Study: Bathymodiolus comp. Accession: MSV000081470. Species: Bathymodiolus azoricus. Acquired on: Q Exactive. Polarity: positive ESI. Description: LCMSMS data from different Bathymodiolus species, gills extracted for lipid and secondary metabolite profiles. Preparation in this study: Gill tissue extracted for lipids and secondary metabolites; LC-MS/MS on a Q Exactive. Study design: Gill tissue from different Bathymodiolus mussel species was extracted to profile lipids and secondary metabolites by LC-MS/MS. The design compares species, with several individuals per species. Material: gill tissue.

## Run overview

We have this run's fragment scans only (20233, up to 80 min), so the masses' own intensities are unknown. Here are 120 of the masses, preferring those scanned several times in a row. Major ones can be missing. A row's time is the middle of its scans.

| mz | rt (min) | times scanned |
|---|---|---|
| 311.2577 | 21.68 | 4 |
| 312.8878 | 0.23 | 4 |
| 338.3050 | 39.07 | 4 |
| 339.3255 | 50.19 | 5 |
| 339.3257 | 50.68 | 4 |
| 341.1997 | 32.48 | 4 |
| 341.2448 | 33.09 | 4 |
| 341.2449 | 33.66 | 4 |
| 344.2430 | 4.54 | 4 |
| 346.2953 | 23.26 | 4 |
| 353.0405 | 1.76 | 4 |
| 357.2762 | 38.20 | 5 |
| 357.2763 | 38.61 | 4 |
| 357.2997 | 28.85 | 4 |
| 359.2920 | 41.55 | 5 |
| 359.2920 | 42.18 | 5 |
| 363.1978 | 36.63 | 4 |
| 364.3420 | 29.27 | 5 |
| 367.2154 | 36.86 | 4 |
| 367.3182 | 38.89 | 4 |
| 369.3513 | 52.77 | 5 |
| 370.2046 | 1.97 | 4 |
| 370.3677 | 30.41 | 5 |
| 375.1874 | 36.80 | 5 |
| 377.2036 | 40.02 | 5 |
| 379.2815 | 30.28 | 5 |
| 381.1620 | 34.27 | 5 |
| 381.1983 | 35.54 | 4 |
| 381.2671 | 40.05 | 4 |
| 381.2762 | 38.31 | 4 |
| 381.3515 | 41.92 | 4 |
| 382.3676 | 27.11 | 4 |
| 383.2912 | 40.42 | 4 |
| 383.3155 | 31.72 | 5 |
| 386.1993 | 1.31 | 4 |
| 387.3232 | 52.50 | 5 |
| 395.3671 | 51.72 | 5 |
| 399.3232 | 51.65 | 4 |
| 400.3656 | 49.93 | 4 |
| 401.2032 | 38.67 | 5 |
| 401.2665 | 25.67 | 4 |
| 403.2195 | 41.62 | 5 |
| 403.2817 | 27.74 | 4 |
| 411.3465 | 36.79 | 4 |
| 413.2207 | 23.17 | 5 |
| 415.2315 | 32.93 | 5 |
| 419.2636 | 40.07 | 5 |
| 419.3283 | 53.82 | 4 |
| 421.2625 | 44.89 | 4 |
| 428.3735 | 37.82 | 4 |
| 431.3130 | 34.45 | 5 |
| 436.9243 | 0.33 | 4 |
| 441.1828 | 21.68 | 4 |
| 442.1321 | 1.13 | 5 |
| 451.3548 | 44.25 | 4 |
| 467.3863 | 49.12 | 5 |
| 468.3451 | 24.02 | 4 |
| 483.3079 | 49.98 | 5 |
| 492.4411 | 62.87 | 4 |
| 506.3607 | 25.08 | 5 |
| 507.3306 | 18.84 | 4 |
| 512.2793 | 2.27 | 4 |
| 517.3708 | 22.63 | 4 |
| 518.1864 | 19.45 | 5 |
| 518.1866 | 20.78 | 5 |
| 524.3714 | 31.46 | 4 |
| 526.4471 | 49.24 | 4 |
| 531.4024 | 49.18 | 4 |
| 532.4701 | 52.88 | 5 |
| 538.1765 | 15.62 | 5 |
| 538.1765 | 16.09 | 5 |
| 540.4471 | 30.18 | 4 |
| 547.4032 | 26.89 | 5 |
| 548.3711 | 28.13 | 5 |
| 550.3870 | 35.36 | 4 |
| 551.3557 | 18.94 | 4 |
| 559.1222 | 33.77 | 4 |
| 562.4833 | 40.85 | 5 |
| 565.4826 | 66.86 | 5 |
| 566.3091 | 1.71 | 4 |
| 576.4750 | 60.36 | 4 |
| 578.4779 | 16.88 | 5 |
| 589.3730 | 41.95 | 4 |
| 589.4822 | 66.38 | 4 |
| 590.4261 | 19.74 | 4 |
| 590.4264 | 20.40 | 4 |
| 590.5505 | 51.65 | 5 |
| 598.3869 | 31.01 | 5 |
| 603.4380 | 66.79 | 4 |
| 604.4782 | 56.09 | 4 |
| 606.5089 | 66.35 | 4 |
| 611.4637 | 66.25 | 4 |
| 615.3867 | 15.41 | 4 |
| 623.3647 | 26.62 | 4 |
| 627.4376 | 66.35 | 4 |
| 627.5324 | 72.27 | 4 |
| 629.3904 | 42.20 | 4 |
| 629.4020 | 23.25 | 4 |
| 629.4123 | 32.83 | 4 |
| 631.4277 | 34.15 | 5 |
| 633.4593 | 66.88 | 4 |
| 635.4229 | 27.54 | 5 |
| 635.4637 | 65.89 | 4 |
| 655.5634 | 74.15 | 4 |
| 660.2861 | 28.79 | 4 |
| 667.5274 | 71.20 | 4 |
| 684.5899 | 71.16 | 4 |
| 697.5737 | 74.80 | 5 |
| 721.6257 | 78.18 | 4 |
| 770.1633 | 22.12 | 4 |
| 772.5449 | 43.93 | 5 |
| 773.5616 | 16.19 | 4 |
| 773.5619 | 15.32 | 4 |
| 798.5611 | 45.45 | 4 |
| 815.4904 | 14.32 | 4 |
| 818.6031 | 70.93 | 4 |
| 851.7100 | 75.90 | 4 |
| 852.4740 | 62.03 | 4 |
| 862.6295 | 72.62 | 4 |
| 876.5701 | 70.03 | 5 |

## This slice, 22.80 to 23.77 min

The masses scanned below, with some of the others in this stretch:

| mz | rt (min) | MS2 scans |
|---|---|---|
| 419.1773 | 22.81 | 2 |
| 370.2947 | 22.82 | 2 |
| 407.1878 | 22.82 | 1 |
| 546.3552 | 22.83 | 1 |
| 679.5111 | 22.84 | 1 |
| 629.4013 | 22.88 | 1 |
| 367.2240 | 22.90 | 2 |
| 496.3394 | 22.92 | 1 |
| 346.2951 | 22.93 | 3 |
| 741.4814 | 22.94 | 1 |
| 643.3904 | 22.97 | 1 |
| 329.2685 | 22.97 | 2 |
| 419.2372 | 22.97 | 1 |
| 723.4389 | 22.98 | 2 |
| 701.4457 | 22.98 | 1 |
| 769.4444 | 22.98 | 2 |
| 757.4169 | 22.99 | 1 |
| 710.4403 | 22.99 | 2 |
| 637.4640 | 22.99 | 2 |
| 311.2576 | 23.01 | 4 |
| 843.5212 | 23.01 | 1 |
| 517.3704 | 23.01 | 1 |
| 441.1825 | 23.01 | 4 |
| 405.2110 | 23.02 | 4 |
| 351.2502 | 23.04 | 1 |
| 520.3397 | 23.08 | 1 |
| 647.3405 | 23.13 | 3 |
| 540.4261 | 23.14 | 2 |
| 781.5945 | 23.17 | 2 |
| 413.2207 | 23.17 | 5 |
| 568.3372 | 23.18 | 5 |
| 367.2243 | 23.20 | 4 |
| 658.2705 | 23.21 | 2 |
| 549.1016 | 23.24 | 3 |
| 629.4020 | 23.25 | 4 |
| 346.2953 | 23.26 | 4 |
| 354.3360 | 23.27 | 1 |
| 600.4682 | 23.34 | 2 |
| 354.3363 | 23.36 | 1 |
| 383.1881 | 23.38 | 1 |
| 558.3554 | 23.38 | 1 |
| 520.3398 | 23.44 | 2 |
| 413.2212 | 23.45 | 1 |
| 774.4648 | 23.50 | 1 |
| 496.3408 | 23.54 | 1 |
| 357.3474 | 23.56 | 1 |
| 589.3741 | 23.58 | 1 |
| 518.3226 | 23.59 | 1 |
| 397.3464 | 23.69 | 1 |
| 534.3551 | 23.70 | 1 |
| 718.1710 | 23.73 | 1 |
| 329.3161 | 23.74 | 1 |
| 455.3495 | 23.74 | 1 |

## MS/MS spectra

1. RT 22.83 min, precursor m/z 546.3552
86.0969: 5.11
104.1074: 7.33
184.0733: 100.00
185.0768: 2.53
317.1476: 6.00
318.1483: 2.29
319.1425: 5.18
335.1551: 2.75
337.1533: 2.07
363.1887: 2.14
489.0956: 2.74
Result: Level 3: LPC 20:3 | C28H52NO7P | [M+H]+.
Peaks: 86.0969: C5H12N+ | 104.1074: C5H14NO+ | 184.0733: C5H15NO4P+

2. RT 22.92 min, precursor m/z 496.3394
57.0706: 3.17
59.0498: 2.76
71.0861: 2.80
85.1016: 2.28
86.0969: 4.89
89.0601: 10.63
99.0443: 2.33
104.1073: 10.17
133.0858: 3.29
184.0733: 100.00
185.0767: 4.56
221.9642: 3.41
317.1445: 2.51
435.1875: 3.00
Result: Level 3: LPC 16:0 | C24H50NO7P | [M+H]+.
Peaks: 86.0969: C5H12N+ | 104.1073: C5H14NO+ | 184.0733: C5H15NO4P+

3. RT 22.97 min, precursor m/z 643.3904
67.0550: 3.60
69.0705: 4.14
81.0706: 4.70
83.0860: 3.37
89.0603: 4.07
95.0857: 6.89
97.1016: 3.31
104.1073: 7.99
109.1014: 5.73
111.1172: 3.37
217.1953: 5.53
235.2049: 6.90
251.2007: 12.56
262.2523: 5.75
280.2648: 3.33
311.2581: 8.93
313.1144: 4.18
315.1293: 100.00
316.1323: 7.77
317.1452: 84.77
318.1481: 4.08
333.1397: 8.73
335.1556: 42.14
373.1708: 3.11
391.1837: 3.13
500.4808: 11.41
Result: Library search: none. No confident formula. Low-mass fragments fit 109.1014 C8H13+, 104.1073 C5H14NO+, 95.0857 C7H11+.

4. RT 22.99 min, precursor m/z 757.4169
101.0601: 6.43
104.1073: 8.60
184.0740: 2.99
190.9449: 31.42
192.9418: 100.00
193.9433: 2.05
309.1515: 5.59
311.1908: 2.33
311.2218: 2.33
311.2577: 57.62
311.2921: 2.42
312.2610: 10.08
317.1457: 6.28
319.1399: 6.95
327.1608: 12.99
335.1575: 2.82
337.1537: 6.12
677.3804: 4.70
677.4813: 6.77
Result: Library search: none. No confident formula. Low-mass fragments fit 104.1073 C5H14NO+, 101.0601 C5H9O2+.

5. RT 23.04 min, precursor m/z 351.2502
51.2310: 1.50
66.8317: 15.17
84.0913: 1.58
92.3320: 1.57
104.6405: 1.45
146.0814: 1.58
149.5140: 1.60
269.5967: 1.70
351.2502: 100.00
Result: Composition C19H36NaO4+; not identified further. This ion alone may not settle the call.

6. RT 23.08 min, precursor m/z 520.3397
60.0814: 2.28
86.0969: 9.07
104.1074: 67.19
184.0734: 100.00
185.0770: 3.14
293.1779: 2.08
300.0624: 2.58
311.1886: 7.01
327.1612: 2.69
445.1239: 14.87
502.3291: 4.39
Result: LPC 18:2, C26H50NO7P, [M+H]+; lysophosphatidylcholine by its class-specific fragments.
Peaks: 86.0969: C5H12N+ | 104.1074: C5H14NO+ | 184.0734: C5H15NO4P+ | 502.3291: C26H49NO6P+ (H2O lost)

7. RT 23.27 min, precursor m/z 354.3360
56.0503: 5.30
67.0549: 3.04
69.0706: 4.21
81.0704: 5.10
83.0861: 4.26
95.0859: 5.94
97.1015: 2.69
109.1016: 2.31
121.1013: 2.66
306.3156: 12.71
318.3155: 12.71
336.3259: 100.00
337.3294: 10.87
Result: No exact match. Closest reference: SPB 17:1;O2 ([M+H]+ 286.2741), shifted by +68.0626 (+C5H8). Likely C22H43NO2, observed as [M+H]+. The link is tentative.
Peaks: 56.0503: C3H6N+ | 67.0549: C5H7+ | 69.0706: C5H9+ | 81.0704: C6H9+ | 83.0861: C6H11+ | 95.0859: C7H11+ | 97.1015: C7H13+ | 109.1016: C8H13+ | 121.1013: C9H13+ | 306.3156: C21H40N+ (CH4O2 lost) | 318.3155: C22H40N+ (2 H2O lost) | 336.3259: C22H42NO+ (H2O lost)

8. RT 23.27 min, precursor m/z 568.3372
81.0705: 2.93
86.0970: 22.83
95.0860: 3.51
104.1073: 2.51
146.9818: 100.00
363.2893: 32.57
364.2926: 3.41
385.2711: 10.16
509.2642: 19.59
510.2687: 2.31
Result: Lipid LPC 20:3 (C28H52NO7P, [M+Na]+); chains and positions are not fixed.
Peaks: 86.0970: C5H12N+ | 146.9818: C2H5NaO4P+ | 509.2642: C25H43NaO7P+ (C3H9N lost)

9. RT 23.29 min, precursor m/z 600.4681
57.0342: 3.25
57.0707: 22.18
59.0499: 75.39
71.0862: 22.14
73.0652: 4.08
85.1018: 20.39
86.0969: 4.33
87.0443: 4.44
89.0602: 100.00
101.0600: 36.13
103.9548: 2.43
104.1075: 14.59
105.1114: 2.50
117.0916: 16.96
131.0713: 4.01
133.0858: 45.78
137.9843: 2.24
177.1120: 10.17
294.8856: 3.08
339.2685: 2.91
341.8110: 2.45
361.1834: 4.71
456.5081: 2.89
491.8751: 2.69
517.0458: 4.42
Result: [M+NH4]+ of C30H62O10: Polidocanol, CCCCCCCCCCCCOCCOCCOCCOCCOCCOCCOCCOCCOCCO, or an isomer much like it.
Ranked candidates for C30H62O10 [M+NH4]+: Polidocanol, CCCCCCCCCCCCOCCOCCOCCOCCOCCOCCOCCOCCOCCO 0.40 | CCCCCCCCCCOCC(C)OCC(C)OCCOCCOCCOCCOCCOCCOCCO 0.34 | other 0.26
Peaks: 57.0707: C4H9+ | 59.0499: C3H7O+ | 71.0862: C5H11+ | 73.0652: C4H9O+ | 85.1018: C6H13+ | 87.0443: C4H7O2+ | 89.0602: C4H9O2+ | 101.0600: C5H9O2+ | 117.0916: C6H13O2+ | 131.0713: C6H11O3+ | 133.0858: C6H13O3+ | 177.1120: C8H17O4+

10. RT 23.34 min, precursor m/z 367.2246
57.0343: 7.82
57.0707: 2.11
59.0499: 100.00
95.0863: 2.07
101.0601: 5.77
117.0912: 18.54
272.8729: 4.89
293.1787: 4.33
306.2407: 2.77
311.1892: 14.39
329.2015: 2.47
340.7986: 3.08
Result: Probably MG 16:1, C19H36O4, as [M+K]+. This ion alone may not settle the call.
Peaks: 57.0343: C3H5O+ | 59.0499: C3H7O+ | 101.0601: C5H9O2+ | 117.0912: C6H13O2+

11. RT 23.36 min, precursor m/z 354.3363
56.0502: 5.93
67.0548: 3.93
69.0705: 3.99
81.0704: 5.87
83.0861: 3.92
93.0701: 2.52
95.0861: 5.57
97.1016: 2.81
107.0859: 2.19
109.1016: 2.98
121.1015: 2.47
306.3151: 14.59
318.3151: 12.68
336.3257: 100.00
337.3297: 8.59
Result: Composition C22H44NO2+; not identified further.

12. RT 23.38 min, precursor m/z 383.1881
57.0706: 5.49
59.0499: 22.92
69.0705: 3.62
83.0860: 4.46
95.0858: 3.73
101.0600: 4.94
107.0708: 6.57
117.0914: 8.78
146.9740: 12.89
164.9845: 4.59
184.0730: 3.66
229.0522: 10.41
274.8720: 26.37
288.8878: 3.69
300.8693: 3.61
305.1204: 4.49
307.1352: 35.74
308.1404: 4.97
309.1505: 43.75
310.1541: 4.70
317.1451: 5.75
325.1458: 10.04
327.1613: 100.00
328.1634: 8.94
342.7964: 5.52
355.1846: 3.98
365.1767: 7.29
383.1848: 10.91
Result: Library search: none. No confident formula. Low-mass fragments fit 117.0914 C6H13O2+, 107.0708 C4H11O3+, 59.0499 C3H7O+, 57.0706 C4H9+.

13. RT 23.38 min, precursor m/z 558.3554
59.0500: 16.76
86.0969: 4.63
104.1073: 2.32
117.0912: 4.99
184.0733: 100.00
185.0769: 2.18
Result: [M+H]+ of LPC 21:4, C29H52NO7P (rule-based lipid annotation).
Peaks: 59.0500: C3H7O+ | 86.0969: C5H12N+ | 117.0912: C6H13O2+ | 184.0733: C5H15NO4P+

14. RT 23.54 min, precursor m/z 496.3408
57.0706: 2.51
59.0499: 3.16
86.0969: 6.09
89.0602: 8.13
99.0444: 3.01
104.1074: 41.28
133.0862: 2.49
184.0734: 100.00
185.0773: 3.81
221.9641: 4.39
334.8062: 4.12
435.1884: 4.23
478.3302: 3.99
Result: Fragments are those of a lysophosphatidylcholine. Mass fits LPC 16:0, C24H50NO7P, as [M+H]+. The spectrum gives chain length, not branching or attachment site.
Peaks: 86.0969: C5H12N+ | 104.1074: C5H14NO+ | 184.0734: C5H15NO4P+

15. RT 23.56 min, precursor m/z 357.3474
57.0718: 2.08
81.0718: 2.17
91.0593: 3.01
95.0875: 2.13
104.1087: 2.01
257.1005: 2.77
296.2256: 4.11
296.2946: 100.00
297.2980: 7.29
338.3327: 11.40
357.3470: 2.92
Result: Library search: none. Formula candidates: C21H45N2O2+, score 0.21.

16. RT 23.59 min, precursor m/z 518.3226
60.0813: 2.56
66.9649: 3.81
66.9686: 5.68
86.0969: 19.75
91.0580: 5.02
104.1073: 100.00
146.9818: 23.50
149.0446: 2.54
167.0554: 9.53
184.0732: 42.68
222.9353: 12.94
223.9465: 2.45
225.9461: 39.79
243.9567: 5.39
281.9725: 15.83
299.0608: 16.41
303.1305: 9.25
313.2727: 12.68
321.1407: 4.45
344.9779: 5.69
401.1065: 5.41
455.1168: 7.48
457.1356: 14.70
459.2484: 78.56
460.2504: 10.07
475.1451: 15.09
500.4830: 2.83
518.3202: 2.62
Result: Probably LPC 16:0, C24H50NO7P, as [M+Na]+.
Peaks: 86.0969: C5H12N+ | 104.1073: C5H14NO+ | 146.9818: C2H5NaO4P+ | 459.2484: C21H41NaO7P+ (C3H9N lost) | 518.3202: C24H50NNaO7P+ (precursor)

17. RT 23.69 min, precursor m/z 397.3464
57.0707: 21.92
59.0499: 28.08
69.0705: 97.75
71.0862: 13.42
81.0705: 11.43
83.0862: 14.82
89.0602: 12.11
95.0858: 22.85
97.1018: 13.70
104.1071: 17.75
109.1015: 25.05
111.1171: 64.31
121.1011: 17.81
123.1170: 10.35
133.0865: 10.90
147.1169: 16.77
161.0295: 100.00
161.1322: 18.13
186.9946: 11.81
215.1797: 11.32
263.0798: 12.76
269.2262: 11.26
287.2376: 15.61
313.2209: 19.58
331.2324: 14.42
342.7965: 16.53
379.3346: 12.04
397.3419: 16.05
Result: Composition C28H45O+; not identified further.
Peaks: 57.0707: C4H9+ | 59.0499: C3H7O+ | 69.0705: C5H9+ | 71.0862: C5H11+ | 81.0705: C6H9+ | 83.0862: C6H11+ | 95.0858: C7H11+ | 97.1018: C7H13+ | 109.1015: C8H13+ | 111.1171: C8H15+ | 121.1011: C9H13+ | 123.1170: C9H15+ | 147.1169: C11H15+ | 161.1322: C12H17+ | 215.1797: C16H23+ | 269.2262: C20H29+ | 287.2376: C20H31O+

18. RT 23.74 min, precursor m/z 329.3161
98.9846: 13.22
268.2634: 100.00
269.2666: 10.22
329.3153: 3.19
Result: [M+H]+ of C19H40N2O2; a weak lead is N,N-dimethyl-3-(tetradecanoylamino)propan-1-amine oxide, CCCCCCCCCCCCCC(=O)NCCC[N+](C)(C)[O-] or something close to it.
Peaks: 268.2634: C17H34NO+ (C2H7NO lost) | 329.3153: C19H41N2O2+ (precursor)

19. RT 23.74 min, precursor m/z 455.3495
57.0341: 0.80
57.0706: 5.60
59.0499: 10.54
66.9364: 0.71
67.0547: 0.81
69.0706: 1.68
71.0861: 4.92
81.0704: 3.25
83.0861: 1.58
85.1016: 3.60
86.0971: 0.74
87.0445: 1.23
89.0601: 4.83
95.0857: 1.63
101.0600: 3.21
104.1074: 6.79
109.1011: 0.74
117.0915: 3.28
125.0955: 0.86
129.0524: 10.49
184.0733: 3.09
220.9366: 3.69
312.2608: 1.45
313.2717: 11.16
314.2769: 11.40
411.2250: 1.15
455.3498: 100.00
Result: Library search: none. No confident formula. Low-mass fragments fit 117.0915 C6H13O2+, 109.1011 C8H13+, 104.1074 C5H14NO+, 101.0600 C5H9O2+, 95.0857 C7H11+, 89.0601 C4H9O2+, 87.0445 C4H7O2+, 86.0971 C5H12N+, 85.1016 C6H13+, 83.0861 C6H11+, 81.0704 C6H9+, 71.0861 C5H11+, 69.0706 C5H9+, 67.0547 C5H7+, 57.0341 C3H5O+.

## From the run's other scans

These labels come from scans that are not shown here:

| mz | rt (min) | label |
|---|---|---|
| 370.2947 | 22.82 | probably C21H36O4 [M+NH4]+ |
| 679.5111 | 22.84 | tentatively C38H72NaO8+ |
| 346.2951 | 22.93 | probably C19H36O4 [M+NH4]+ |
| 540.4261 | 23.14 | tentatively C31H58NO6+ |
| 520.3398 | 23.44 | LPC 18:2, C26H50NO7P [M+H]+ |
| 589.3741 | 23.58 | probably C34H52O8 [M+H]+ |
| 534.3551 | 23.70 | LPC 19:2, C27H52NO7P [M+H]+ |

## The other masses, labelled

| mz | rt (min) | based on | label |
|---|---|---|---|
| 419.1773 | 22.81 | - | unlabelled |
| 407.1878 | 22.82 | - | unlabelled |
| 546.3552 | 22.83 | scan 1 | LPC 20:3, C28H52NO7P [M+H]+ |
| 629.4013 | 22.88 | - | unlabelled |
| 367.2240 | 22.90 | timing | probably [M+K]+ of the molecule that gives 346.2951 (C19H36O4) |
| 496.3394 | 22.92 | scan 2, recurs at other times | LPC 16:0, C24H50NO7P [M+H]+ (perhaps background, or a peak's tail) |
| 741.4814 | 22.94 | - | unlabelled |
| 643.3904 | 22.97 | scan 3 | unlabelled |
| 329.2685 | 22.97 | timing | probably [M+H]+ of the molecule that gives 346.2951 (C19H36O4) |
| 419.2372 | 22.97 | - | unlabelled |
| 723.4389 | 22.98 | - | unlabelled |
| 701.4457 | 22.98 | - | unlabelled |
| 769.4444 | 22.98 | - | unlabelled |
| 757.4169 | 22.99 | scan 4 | unlabelled |
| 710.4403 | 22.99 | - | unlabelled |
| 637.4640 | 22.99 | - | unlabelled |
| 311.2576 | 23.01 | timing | probably [M+H-H2O]+ of the molecule that gives 346.2951 (C19H36O4) |
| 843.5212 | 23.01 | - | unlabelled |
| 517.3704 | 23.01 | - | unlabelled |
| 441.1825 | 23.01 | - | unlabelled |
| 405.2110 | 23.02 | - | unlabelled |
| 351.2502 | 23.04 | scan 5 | probably C19H36NaO4+ |
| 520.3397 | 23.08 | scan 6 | LPC 18:2, C26H50NO7P [M+H]+ |
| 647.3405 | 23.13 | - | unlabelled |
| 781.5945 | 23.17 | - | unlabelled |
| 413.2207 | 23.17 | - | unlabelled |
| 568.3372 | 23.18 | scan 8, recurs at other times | LPC 20:3, C28H52NO7P [M+Na]+ (perhaps background, or a peak's tail) |
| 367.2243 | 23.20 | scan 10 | likely MG 16:1, C19H36O4 [M+K]+ |
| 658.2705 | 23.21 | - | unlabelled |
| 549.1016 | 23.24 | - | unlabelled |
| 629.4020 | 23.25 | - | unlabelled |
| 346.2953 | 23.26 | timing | probably [M+NH4]+ of the molecule that gives 367.2243 (likely MG 16:1) |
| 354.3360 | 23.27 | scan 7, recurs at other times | probably C22H43NO2 [M+H]+ (perhaps background, or a peak's tail) |
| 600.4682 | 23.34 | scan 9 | Polidocanol or an isomer, C30H62O10 [M+NH4]+, usually a lab contaminant |
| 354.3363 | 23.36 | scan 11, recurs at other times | probably C22H44NO2+ (perhaps background, or a peak's tail) |
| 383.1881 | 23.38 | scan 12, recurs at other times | unlabelled (perhaps background, or a peak's tail) |
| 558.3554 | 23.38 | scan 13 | LPC 21:4, C29H52NO7P [M+H]+ |
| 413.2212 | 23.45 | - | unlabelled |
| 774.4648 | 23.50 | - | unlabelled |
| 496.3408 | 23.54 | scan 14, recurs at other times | LPC 16:0, C24H50NO7P [M+H]+ (perhaps background, or a peak's tail) |
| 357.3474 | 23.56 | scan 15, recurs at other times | unlabelled (perhaps background, or a peak's tail) |
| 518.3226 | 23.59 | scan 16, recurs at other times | likely LPC 16:0, C24H50NO7P [M+Na]+ (perhaps background, or a peak's tail) |
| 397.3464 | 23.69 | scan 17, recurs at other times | C28H45O+ (perhaps background, or a peak's tail) |
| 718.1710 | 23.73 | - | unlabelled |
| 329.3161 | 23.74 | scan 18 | tentatively N,N-dimethyl-3-(tetradecanoylamino)propan-1-amine oxide or an isomer, C19H40N2O2 [M+H]+, usually a lab contaminant |
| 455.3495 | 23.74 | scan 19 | unlabelled |

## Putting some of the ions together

- At 22.93 min, 4 masses probably come from one molecule, C19H36O4: 346.2951 [M+NH4]+, 329.2685 [M+H]+, 367.2240 [M+K]+ and 311.2576 [M+H-H2O]+.
- At 23.20 min, 2 masses probably come from one molecule, likely MG 16:1 (C19H36O4): 367.2243 [M+K]+ and 346.2953 [M+NH4]+.